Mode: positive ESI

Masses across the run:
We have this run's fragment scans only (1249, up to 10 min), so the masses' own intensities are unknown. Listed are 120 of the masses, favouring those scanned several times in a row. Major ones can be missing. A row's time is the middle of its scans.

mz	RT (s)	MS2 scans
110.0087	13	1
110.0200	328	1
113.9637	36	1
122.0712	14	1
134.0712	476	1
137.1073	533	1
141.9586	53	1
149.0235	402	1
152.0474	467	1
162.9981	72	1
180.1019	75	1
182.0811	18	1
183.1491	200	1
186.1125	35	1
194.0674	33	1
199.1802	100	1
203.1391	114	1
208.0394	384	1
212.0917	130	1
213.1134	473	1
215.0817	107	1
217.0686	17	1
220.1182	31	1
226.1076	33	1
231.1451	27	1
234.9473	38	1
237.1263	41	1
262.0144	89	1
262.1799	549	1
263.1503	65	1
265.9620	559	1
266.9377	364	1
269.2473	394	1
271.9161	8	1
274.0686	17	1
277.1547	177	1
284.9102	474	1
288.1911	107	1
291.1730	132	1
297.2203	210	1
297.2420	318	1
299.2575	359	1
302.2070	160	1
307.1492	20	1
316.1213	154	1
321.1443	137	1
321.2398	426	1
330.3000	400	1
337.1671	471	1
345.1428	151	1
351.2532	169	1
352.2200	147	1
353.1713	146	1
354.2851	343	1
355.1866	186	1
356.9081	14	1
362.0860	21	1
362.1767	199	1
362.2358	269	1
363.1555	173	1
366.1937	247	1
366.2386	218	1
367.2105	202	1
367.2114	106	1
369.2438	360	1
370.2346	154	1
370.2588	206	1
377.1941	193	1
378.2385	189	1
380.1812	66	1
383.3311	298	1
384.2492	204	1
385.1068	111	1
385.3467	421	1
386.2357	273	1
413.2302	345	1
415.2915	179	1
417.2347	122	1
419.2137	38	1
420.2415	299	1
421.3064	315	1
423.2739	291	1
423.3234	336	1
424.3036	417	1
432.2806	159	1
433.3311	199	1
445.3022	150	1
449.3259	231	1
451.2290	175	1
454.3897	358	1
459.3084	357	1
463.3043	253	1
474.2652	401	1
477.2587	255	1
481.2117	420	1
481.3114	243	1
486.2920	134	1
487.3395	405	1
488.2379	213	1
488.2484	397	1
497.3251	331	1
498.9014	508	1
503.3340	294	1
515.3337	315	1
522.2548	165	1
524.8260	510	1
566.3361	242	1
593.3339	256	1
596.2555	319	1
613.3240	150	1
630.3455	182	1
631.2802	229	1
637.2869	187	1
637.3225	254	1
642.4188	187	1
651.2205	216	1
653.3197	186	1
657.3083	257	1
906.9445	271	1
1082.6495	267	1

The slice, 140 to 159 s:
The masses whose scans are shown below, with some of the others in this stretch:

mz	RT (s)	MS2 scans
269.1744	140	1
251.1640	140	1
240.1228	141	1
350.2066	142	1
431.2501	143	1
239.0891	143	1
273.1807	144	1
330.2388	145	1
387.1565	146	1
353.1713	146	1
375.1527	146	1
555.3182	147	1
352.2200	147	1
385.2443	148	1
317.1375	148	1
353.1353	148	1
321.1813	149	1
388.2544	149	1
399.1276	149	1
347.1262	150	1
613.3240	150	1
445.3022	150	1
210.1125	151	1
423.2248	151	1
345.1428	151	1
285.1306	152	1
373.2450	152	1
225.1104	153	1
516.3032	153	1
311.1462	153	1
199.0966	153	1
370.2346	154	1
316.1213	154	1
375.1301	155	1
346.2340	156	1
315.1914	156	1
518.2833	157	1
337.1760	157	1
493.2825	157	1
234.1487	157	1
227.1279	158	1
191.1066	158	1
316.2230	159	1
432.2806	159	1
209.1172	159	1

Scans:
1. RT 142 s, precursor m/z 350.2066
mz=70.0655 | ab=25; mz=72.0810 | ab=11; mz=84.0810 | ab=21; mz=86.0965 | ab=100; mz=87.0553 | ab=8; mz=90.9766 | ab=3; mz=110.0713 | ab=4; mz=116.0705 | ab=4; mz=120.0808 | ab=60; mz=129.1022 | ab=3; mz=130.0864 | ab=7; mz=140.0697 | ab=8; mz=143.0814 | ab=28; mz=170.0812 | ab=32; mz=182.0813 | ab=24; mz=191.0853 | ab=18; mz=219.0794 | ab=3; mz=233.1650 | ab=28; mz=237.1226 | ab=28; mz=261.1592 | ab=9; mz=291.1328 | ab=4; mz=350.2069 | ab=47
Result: [M+H]+ of C18H27N3O4; a weak lead is Leu-Ala-Phe, CC(C)CC(N)C(=O)NC(C)C(=O)NC(Cc1ccccc1)C(=O)O or something close to it. Estimated probability 0.52.
Peak assignments:
  350.2069: precursor
  291.1328: C15H19N2O4+ loss of C3H9N
  261.1592: C15H21N2O2+ loss of C3H7NO2
  237.1226: C12H17N2O3+
  233.1650: C14H21N2O+
  191.0853: C15H11+
  182.0813: C9H12NO3+
  170.0812: C8H12NO3+
  143.0814: C6H11N2O2+
  130.0864: C6H12NO2+
  120.0808: C8H10N+
  116.0705: C5H10NO2+
  87.0553: C3H7N2O+
  86.0965: C5H12N+
  84.0810: C5H10N+
  72.0810: C4H10N+
  70.0655: C4H8N+

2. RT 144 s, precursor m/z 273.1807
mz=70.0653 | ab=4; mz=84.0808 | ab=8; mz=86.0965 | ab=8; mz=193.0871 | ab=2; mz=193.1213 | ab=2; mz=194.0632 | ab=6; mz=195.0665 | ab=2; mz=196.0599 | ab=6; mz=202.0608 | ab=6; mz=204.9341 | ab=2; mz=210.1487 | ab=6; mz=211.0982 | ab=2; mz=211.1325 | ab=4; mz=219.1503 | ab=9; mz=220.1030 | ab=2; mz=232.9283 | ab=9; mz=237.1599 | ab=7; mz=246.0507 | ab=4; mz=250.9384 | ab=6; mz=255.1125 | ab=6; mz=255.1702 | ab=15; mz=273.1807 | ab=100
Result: Tentative composition C13H25N2O4+. A better scan would help confirm this. Estimated probability 0.76.
Peak assignments:
  273.1807: precursor
  255.1702: C13H23N2O3+ loss of H2O
  237.1599: C13H21N2O2+ loss of 2 H2O
  219.1503: C13H19N2O+ loss of 3 H2O
  211.1325: C12H19O3+ loss of CH6N2O
  210.1487: C12H20NO2+ loss of CH5NO2
  86.0965: C5H12N+
  84.0808: C5H10N+
  70.0653: C4H8N+

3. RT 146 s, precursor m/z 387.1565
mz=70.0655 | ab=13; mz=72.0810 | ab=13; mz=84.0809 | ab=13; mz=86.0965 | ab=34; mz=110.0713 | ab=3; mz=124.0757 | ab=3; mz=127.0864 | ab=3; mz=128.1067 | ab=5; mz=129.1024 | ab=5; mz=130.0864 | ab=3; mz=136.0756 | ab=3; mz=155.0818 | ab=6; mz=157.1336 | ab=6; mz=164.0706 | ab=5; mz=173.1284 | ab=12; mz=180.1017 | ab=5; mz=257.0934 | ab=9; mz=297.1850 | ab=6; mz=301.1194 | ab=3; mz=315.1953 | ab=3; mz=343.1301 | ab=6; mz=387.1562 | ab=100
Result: Formula candidates: C20H23N2O6+ 0.21. Low-mass fragments fit 157.1336 C8H17N2O+, 155.0818 C7H11N2O2+, 130.0864 C6H12NO2+, 129.1024 C6H13N2O+, 124.0757 C7H10NO+, 110.0713 C5H8N3+, 86.0965 C5H12N+, 84.0809 C5H10N+, 72.0810 C4H10N+, 70.0655 C4H8N+. Commonly read as 86.0965 (leucine or isoleucine immonium), 84.0809 (lysine or pipecolate immonium), 70.0655 (proline immonium), though other structures fit.

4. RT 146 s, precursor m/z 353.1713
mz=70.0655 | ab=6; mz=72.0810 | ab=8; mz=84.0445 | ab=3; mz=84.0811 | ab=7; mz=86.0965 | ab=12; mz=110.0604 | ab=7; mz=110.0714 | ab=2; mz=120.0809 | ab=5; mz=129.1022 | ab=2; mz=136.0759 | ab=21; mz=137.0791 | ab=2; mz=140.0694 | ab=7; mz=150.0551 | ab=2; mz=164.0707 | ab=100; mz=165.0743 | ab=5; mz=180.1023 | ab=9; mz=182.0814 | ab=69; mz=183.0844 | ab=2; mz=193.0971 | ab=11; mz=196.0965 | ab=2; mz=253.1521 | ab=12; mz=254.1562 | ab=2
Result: Low-mass fragments fit 136.0759 C8H10NO+, 110.0604 C6H8NO+, 86.0965 C5H12N+, 84.0811 C5H10N+, 72.0810 C4H10N+, 70.0655 C4H8N+. Commonly read as 136.0759 (tyrosine immonium), though other structures fit.

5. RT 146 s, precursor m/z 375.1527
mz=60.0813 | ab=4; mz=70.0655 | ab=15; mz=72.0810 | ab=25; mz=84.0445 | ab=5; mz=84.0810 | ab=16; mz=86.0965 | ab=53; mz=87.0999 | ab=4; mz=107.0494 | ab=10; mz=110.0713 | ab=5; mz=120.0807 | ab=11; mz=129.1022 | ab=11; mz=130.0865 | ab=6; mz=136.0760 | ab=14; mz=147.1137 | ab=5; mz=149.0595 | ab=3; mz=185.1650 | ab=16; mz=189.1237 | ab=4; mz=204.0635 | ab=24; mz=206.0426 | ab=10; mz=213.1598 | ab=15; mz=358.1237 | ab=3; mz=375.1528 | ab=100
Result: Formula candidates: C14H23N4O8+ 0.14. Low-mass fragments fit 136.0760 C8H10NO+, 130.0865 C6H12NO2+, 120.0807 C8H10N+, 110.0713 C5H8N3+, 107.0494 C7H7O+, 86.0965 C5H12N+, 84.0810 C5H10N+, 84.0445 C4H6NO+, 72.0810 C4H10N+, 70.0655 C4H8N+, 60.0813 C3H10N+. Commonly read as 136.0760 (tyrosine immonium), 120.0807 (phenylalanine immonium), 86.0965 (leucine or isoleucine immonium), though other structures fit.

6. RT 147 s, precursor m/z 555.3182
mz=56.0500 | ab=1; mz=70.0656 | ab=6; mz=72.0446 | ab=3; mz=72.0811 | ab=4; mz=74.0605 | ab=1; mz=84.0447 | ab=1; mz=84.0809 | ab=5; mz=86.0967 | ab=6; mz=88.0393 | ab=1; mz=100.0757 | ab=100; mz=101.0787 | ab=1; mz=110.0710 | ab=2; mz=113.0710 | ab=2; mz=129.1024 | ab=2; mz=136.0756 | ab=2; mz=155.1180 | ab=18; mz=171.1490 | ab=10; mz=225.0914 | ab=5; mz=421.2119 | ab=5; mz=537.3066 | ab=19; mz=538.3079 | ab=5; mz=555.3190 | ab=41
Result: Likely formula C30H42N4O6 ([M+H]+, ion C30H43N4O6+). A better scan would help confirm this. Estimated probability 0.82.
Peak assignments:
  555.3190: precursor
  537.3066: C30H41N4O5+ loss of H2O
  421.2119: C25H29N2O4+
  225.0914: C15H13O2+
  171.1490: C9H19N2O+
  155.1180: C8H15N2O+
  100.0757: C5H10NO+
  86.0967: C5H12N+
  84.0809: C5H10N+
  72.0811: C4H10N+
  70.0656: C4H8N+

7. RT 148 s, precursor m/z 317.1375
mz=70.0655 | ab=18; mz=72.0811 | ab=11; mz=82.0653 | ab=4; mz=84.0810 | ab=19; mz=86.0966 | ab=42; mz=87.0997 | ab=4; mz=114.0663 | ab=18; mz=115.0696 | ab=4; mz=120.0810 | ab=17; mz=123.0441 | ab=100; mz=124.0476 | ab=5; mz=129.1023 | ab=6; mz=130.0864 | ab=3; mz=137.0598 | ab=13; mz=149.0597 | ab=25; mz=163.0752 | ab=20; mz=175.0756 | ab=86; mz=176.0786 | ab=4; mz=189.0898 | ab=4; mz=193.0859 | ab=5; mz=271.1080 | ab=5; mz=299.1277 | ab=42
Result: Formula candidates: C12H22N4O4P+ 0.87. If right, neutral C12H21N4O4P, [M+H]+. Under C12H22N4O4P+: assigned ions: 299.1277 C12H20N4O3P+, 129.1023 C6H13N2O+, 120.0810 C8H10N+, 114.0663 C4H8N3O+, 86.0966 C5H12N+, 84.0810 C5H10N+, 72.0811 C4H10N+, 70.0655 C4H8N+. Precursor loses H2O to 299.1277.

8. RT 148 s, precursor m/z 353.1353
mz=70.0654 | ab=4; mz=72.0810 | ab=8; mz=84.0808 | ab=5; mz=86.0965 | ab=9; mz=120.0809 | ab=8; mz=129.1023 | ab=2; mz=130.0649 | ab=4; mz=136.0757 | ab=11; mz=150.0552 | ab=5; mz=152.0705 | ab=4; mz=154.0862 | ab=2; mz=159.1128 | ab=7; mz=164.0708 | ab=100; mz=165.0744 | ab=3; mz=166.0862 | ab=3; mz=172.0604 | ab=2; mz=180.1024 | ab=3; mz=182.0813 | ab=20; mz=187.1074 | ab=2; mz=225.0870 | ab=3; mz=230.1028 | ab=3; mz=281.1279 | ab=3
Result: Formula candidates: C16H21N2O7+ 0.23; C17H17N6O3+ 0.13. Low-mass fragments fit 159.1128 C7H15N2O2+, 136.0757 C8H10NO+, 120.0809 C8H10N+, 86.0965 C5H12N+, 72.0810 C4H10N+.

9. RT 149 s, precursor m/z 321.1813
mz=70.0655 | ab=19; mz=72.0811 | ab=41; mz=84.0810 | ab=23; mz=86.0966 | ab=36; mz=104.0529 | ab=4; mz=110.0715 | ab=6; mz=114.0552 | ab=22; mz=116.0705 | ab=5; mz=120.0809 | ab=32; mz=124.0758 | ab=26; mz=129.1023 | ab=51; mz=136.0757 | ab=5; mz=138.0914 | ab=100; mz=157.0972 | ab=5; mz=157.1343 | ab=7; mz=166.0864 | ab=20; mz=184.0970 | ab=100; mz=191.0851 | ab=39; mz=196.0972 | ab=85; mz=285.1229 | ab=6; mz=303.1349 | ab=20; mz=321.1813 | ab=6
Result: Formula candidates: C17H25N2O4+ 0.61. Under C17H25N2O4+: peaks explained: 196.0972 C10H14NO3+, 191.0851 C15H11+, 184.0970 C9H14NO3+, 166.0864 C9H12NO2+, 157.1343 C8H17N2O+, 157.0972 C7H13N2O2+, 138.0914 C8H12NO+, 136.0757 C8H10NO+, 129.1023 C6H13N2O+, 124.0758 C7H10NO+, 120.0809 C8H10N+, 116.0705 C5H10NO2+, 114.0552 C5H8NO2+, 86.0966 C5H12N+, 84.0810 C5H10N+, 72.0811 C4H10N+, 70.0655 C4H8N+.

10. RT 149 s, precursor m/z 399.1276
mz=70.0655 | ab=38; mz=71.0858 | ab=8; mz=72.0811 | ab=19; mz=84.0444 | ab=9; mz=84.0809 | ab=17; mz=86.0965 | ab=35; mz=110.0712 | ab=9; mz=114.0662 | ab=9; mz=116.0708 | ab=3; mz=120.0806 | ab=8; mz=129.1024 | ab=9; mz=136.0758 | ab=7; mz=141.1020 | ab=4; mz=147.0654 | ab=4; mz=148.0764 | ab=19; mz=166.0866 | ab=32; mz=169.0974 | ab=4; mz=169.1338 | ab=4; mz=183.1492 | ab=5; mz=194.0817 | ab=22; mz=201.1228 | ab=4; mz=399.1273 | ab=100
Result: Likely Riboflavin, Cc1cc2nc3c(=O)[nH]c(=O)nc-3n(CC(O)C(O)C(O)CO)c2cc1C (C17H20N4O6, [M+Na]+). A better scan would help confirm this. Estimated probability 0.77.
Structure candidates for C17H20N4O6 [M+Na]+, most likely first:
  Riboflavin, Cc1cc2nc3c(=O)[nH]c(=O)nc-3n(CC(O)C(O)C(O)CO)c2cc1C 77%
  something else 23%
Peak assignments:
  399.1273: precursor
  201.1228: C9H17N2O3+
  194.0817: C10H12NO3+
  169.1338: C9H17N2O+
  169.0974: C8H13N2O2+
  166.0866: C9H12NO2+
  148.0764: C9H10NO+
  147.0654: C6H11O4+
  141.1020: C7H13N2O+
  136.0758: C8H10NO+
  129.1024: C6H13N2O+
  120.0806: C8H10N+
  116.0708: C5H10NO2+
  114.0662: C4H8N3O+
  110.0712: C5H8N3+
  86.0965: C5H12N+
  84.0809: C5H10N+
  84.0444: C4H6NO+
  72.0811: C4H10N+
  71.0858: C5H11+
  70.0655: C4H8N+

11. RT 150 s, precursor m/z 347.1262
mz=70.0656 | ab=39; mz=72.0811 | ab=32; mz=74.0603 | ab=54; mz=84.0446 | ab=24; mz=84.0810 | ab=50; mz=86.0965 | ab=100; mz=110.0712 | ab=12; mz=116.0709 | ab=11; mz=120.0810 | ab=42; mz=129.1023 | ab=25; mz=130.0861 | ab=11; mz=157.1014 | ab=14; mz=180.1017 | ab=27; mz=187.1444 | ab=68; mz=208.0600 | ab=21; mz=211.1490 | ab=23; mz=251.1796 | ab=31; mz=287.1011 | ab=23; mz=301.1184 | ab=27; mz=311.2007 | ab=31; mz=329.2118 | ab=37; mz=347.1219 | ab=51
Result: Formula candidates: C14H23N2O6S+ 0.09. Low-mass fragments fit 157.1014 C12H13+, 129.1023 C6H13N2O+, 120.0810 C8H10N+, 116.0709 C5H10NO2+, 110.0712 C5H8N3+, 86.0965 C5H12N+, 84.0810 C5H10N+, 84.0446 C4H6NO+, 74.0603 C3H8NO+, 72.0811 C4H10N+, 70.0656 C4H8N+. Commonly read as 120.0810 (phenylalanine immonium), 86.0965 (leucine or isoleucine immonium), 84.0810 (lysine or pipecolate immonium), though other structures fit.

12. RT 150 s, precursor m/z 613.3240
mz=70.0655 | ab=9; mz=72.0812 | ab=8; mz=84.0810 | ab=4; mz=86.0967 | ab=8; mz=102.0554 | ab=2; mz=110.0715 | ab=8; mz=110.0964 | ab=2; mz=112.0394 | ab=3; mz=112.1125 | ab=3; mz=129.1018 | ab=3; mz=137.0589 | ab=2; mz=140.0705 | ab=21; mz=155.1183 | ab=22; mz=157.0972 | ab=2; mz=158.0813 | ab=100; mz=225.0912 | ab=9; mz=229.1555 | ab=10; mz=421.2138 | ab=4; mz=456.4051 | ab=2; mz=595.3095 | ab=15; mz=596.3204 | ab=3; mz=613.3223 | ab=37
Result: Tentative composition C30H50N2O9P+. Another ion of the same compound would help confirm this. Estimated probability 0.53.
Peak assignments:
  613.3223: precursor
  421.2138: C23H34O5P+
  229.1555: C11H21N2O3+
  225.0912: C15H13O2+
  158.0813: C7H12NO3+
  155.1183: C8H15N2O+
  140.0705: C7H10NO2+
  86.0967: C5H12N+
  84.0810: C5H10N+
  72.0812: C4H10N+
  70.0655: C4H8N+

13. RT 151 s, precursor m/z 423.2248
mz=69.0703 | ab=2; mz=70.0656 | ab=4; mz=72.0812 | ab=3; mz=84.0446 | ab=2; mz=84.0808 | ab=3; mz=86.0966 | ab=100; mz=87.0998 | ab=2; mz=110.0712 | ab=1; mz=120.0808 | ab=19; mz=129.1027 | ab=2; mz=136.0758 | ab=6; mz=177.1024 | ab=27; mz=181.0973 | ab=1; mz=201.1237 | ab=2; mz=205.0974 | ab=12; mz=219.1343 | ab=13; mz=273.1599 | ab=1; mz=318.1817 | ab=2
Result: Likely formula C20H30N4O6 ([M+H]+, ion C20H31N4O6+). Estimated probability 0.88.
Peak assignments:
  219.1343: C9H19N2O4+
  205.0974: C11H13N2O2+
  177.1024: C10H13N2O+
  136.0758: C8H10NO+
  120.0808: C8H10N+
  86.0966: C5H12N+

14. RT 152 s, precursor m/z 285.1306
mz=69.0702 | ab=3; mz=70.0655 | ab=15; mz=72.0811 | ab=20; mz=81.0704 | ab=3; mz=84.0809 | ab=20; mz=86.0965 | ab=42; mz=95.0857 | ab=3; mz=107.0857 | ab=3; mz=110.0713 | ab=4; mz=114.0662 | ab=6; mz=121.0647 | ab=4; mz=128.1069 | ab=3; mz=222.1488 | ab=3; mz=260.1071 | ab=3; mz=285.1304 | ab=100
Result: Formula candidates: C10H17N6O4+ 0.38. Low-mass fragments fit 128.1069 C7H14NO+, 114.0662 C4H8N3O+, 110.0713 C5H8N3+, 107.0857 C8H11+, 95.0857 C7H11+, 86.0965 C5H12N+, 84.0809 C5H10N+, 81.0704 C6H9+, 72.0811 C4H10N+, 70.0655 C4H8N+, 69.0702 C5H9+. Commonly read as 86.0965 (leucine or isoleucine immonium), 84.0809 (lysine or pipecolate immonium), 70.0655 (proline immonium), though other structures fit.

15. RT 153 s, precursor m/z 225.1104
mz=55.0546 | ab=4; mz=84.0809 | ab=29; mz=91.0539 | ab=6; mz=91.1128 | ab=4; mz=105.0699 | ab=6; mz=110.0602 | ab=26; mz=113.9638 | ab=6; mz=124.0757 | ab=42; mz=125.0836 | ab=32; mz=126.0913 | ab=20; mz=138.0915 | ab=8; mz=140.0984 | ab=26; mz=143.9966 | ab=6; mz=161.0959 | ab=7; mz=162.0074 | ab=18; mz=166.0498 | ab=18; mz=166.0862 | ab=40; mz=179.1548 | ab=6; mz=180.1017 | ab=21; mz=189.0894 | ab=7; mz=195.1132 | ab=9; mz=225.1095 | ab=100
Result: Precursor loses 2 H2O to 189.0894. Low-mass fragments fit 105.0699 C8H9+, 91.0539 C7H7+, 84.0809 C5H10N+, 55.0546 C4H7+. Commonly read as 84.0809 (lysine or pipecolate immonium), though other structures fit.

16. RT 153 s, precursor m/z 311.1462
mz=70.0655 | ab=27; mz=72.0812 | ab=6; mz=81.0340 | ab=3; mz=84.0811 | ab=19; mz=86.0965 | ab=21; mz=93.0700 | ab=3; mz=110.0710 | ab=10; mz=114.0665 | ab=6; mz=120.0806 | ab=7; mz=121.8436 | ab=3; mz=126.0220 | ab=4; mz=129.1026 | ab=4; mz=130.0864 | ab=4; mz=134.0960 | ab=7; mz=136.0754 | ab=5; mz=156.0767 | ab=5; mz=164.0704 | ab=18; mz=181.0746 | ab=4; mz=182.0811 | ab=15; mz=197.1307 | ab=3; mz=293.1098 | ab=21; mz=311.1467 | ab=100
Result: Low-mass fragments fit 156.0767 C6H10N3O2+, 134.0960 C9H12N+, 130.0864 C6H12NO2+, 129.1026 C6H13N2O+, 120.0806 C8H10N+, 110.0710 C5H8N3+, 93.0700 C7H9+, 86.0965 C5H12N+, 84.0811 C5H10N+, 81.0340 C5H5O+, 72.0812 C4H10N+, 70.0655 C4H8N+. Commonly read as 120.0806 (phenylalanine immonium), 110.0710 (histidine immonium), 86.0965 (leucine or isoleucine immonium), though other structures fit.

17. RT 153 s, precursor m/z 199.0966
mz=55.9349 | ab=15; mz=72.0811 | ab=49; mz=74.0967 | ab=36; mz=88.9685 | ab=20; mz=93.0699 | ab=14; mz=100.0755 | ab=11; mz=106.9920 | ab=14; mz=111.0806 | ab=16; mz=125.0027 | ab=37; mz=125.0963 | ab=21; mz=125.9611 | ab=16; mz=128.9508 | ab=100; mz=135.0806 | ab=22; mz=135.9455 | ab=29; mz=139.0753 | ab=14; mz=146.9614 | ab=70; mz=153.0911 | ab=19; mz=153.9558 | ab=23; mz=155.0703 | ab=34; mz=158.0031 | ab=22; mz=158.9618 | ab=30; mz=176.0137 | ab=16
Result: Likely formula C10H14O4 ([M+H]+, ion C10H15O4+). Much of the strong signal is not assigned to this ion.

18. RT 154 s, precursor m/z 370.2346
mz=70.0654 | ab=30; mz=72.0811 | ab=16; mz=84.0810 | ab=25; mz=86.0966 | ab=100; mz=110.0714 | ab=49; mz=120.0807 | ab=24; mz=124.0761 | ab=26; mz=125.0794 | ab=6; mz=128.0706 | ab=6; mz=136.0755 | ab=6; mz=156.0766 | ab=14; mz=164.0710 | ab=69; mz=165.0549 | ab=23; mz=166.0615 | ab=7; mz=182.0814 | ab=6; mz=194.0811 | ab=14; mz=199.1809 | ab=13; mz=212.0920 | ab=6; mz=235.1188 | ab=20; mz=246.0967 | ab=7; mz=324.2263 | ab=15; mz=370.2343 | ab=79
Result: Tentative composition C18H32N3O5+. A better scan would help confirm this. Estimated probability 0.77.
Peak assignments:
  370.2343: precursor
  212.0920: C10H14NO4+
  199.1809: C11H23N2O+
  194.0811: C10H12NO3+
  182.0814: C9H12NO3+
  166.0615: C7H8N3O2+
  165.0549: C9H9O3+
  164.0710: C9H10NO2+
  156.0766: C6H10N3O2+
  136.0755: C8H10NO+
  128.0706: C6H10NO2+
  124.0761: C7H10NO+
  120.0807: C8H10N+
  110.0714: C5H8N3+
  86.0966: C5H12N+
  84.0810: C5H10N+
  72.0811: C4H10N+
  70.0654: C4H8N+

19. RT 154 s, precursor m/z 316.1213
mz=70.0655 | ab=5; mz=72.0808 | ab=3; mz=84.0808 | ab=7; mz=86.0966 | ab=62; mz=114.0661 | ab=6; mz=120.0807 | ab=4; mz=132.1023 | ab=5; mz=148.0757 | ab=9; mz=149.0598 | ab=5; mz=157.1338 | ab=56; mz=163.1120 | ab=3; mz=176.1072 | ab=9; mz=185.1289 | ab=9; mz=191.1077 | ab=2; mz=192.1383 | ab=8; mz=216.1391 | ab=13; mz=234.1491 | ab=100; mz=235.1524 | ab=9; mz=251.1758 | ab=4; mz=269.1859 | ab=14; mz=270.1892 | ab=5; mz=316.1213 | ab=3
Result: Low-mass fragments fit 114.0661 C4H8N3O+, 86.0966 C5H12N+, 84.0808 C5H10N+, 70.0655 C4H8N+. Commonly read as 86.0966 (leucine or isoleucine immonium), though other structures fit.

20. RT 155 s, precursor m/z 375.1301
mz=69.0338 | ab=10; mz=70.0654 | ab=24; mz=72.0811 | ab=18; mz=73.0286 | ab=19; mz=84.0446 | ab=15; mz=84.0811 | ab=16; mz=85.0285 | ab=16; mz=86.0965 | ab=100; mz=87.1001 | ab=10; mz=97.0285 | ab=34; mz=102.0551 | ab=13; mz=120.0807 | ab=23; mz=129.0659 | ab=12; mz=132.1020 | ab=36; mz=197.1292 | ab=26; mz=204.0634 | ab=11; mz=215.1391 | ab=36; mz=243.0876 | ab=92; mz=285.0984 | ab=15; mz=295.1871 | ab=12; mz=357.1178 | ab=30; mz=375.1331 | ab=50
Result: Tentative composition C17H19N4O6+. Estimated probability 0.68.
Structure candidates for C17H18N4O6 [M+H]+, most likely first:
  Vitamin B2 aldehyde, Cc1cc2nc3c(=O)[nH]c(=O)nc-3n(CC(O)C(O)C(O)C=O)c2cc1C 41%
  Cc1cc2nc3c(=O)[nH]c(=O)nc-3n(CC3OC(O)C(O)C3O)c2cc1C 11%
  Cc1cc2nc3c(=O)[nH]c(=O)nc-3n(C3OCC(O)C(O)C3O)c2cc1C 6%
  something else 42%
Peak assignments:
  375.1331: precursor
  285.0984: C14H13N4O3+ loss of C3H6O3
  243.0876: C12H11N4O2+
  129.0659: C5H9N2O2+
  120.0807: C8H10N+
  102.0551: C4H8NO2+
  97.0285: C5H5O2+
  86.0965: C5H12N+
  85.0285: C4H5O2+
  84.0811: C5H10N+
  84.0446: C4H6NO+
  73.0286: C3H5O2+
  72.0811: C4H10N+
  70.0654: C4H8N+
  69.0338: C4H5O+

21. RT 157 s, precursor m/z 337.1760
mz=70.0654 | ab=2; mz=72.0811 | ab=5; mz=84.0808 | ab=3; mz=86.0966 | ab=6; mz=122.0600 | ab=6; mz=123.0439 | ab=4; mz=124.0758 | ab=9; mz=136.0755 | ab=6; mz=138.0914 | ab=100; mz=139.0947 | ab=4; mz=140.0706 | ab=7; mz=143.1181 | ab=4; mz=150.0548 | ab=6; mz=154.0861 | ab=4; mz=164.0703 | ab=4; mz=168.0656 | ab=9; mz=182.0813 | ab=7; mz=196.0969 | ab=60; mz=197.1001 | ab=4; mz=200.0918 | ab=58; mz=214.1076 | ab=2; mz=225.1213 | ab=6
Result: Tentative composition C17H25N2O5+. Another ion of the same compound would help confirm this. Estimated probability 0.62.
Peak assignments:
  200.0918: C9H14NO4+
  196.0969: C10H14NO3+
  182.0813: C9H12NO3+
  168.0656: C8H10NO3+
  150.0548: C8H8NO2+
  140.0706: C7H10NO2+
  138.0914: C8H12NO+
  136.0755: C8H10NO+
  124.0758: C7H10NO+
  123.0439: C7H7O2+
  122.0600: C7H8NO+
  86.0966: C5H12N+
  72.0811: C4H10N+

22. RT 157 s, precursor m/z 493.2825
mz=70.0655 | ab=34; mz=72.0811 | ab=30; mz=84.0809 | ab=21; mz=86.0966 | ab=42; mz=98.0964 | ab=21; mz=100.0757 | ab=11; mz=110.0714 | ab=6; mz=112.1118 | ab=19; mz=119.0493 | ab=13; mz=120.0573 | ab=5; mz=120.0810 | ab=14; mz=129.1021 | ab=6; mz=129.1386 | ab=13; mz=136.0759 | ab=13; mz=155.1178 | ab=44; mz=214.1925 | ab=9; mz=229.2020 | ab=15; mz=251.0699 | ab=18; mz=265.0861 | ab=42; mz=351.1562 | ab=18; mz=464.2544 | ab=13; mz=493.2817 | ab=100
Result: Tentative composition C28H37N4O4+. Estimated probability 0.50.
Structure candidates for C28H36N4O4 [M+H]+, most likely first:
  O=C1C2c3cc(ccc3OC2c2ccc(O)cc2)C2CC(O)=NCCCN1CCCCNCCCN2 21%
  something else 79%
Peak assignments:
  493.2817: precursor
  464.2544: C27H34N3O4+ loss of CH3N
  265.0861: C17H13O3+
  251.0699: C16H11O3+
  229.2020: C11H25N4O+
  214.1925: C11H24N3O+
  155.1178: C8H15N2O+
  136.0759: C8H10NO+
  129.1386: C7H17N2+
  129.1021: C6H13N2O+
  120.0810: C8H10N+
  120.0573: C8H8O+•
  119.0493: C8H7O+
  112.1118: C7H14N+
  110.0714: C5H8N3+
  100.0757: C5H10NO+
  98.0964: C6H12N+
  86.0966: C5H12N+
  84.0809: C5H10N+
  72.0811: C4H10N+
  70.0655: C4H8N+

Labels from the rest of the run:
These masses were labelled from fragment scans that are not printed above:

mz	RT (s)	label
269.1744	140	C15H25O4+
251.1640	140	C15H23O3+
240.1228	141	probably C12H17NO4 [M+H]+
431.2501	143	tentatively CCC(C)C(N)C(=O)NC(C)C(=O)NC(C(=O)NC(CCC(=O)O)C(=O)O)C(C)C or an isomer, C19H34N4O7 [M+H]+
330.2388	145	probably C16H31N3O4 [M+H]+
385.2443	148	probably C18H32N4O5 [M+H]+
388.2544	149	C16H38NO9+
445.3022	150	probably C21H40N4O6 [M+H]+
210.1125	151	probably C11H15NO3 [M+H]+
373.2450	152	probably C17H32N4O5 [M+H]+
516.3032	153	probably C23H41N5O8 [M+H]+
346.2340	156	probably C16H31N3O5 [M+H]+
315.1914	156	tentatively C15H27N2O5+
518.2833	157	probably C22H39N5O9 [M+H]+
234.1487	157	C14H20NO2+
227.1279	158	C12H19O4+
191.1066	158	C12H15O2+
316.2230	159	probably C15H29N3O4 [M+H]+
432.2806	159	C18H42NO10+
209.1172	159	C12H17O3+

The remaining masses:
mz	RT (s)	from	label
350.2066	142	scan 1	tentatively Leu-Ala-Phe or an isomer, C18H27N3O4 [M+H]+
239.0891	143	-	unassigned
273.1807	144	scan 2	tentatively C13H25N2O4+
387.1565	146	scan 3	unassigned
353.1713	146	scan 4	unassigned
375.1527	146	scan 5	unassigned
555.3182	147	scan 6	probably C30H42N4O6 [M+H]+
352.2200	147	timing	probably [M+Na]+ of the molecule that gives 330.2388 (C16H31N3O4)
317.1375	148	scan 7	unassigned
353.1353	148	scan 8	unassigned
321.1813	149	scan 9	unassigned
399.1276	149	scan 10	likely Riboflavin, C17H20N4O6 [M+Na]+
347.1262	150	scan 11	unassigned
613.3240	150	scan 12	tentatively C30H50N2O9P+
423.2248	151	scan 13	probably C20H30N4O6 [M+H]+
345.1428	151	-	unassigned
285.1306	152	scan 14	unassigned
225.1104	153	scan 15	unassigned
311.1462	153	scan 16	unassigned
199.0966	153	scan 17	probably C10H14O4 [M+H]+ (the spectrum may be mixed)
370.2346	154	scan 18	tentatively C18H32N3O5+
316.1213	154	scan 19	unassigned
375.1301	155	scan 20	tentatively C17H19N4O6+
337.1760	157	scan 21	tentatively C17H25N2O5+
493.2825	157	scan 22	tentatively C28H37N4O4+

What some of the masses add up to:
- At 145 s, 2 masses probably come from one molecule, C16H31N3O4: 330.2388 [M+H]+ and 352.2200 [M+Na]+.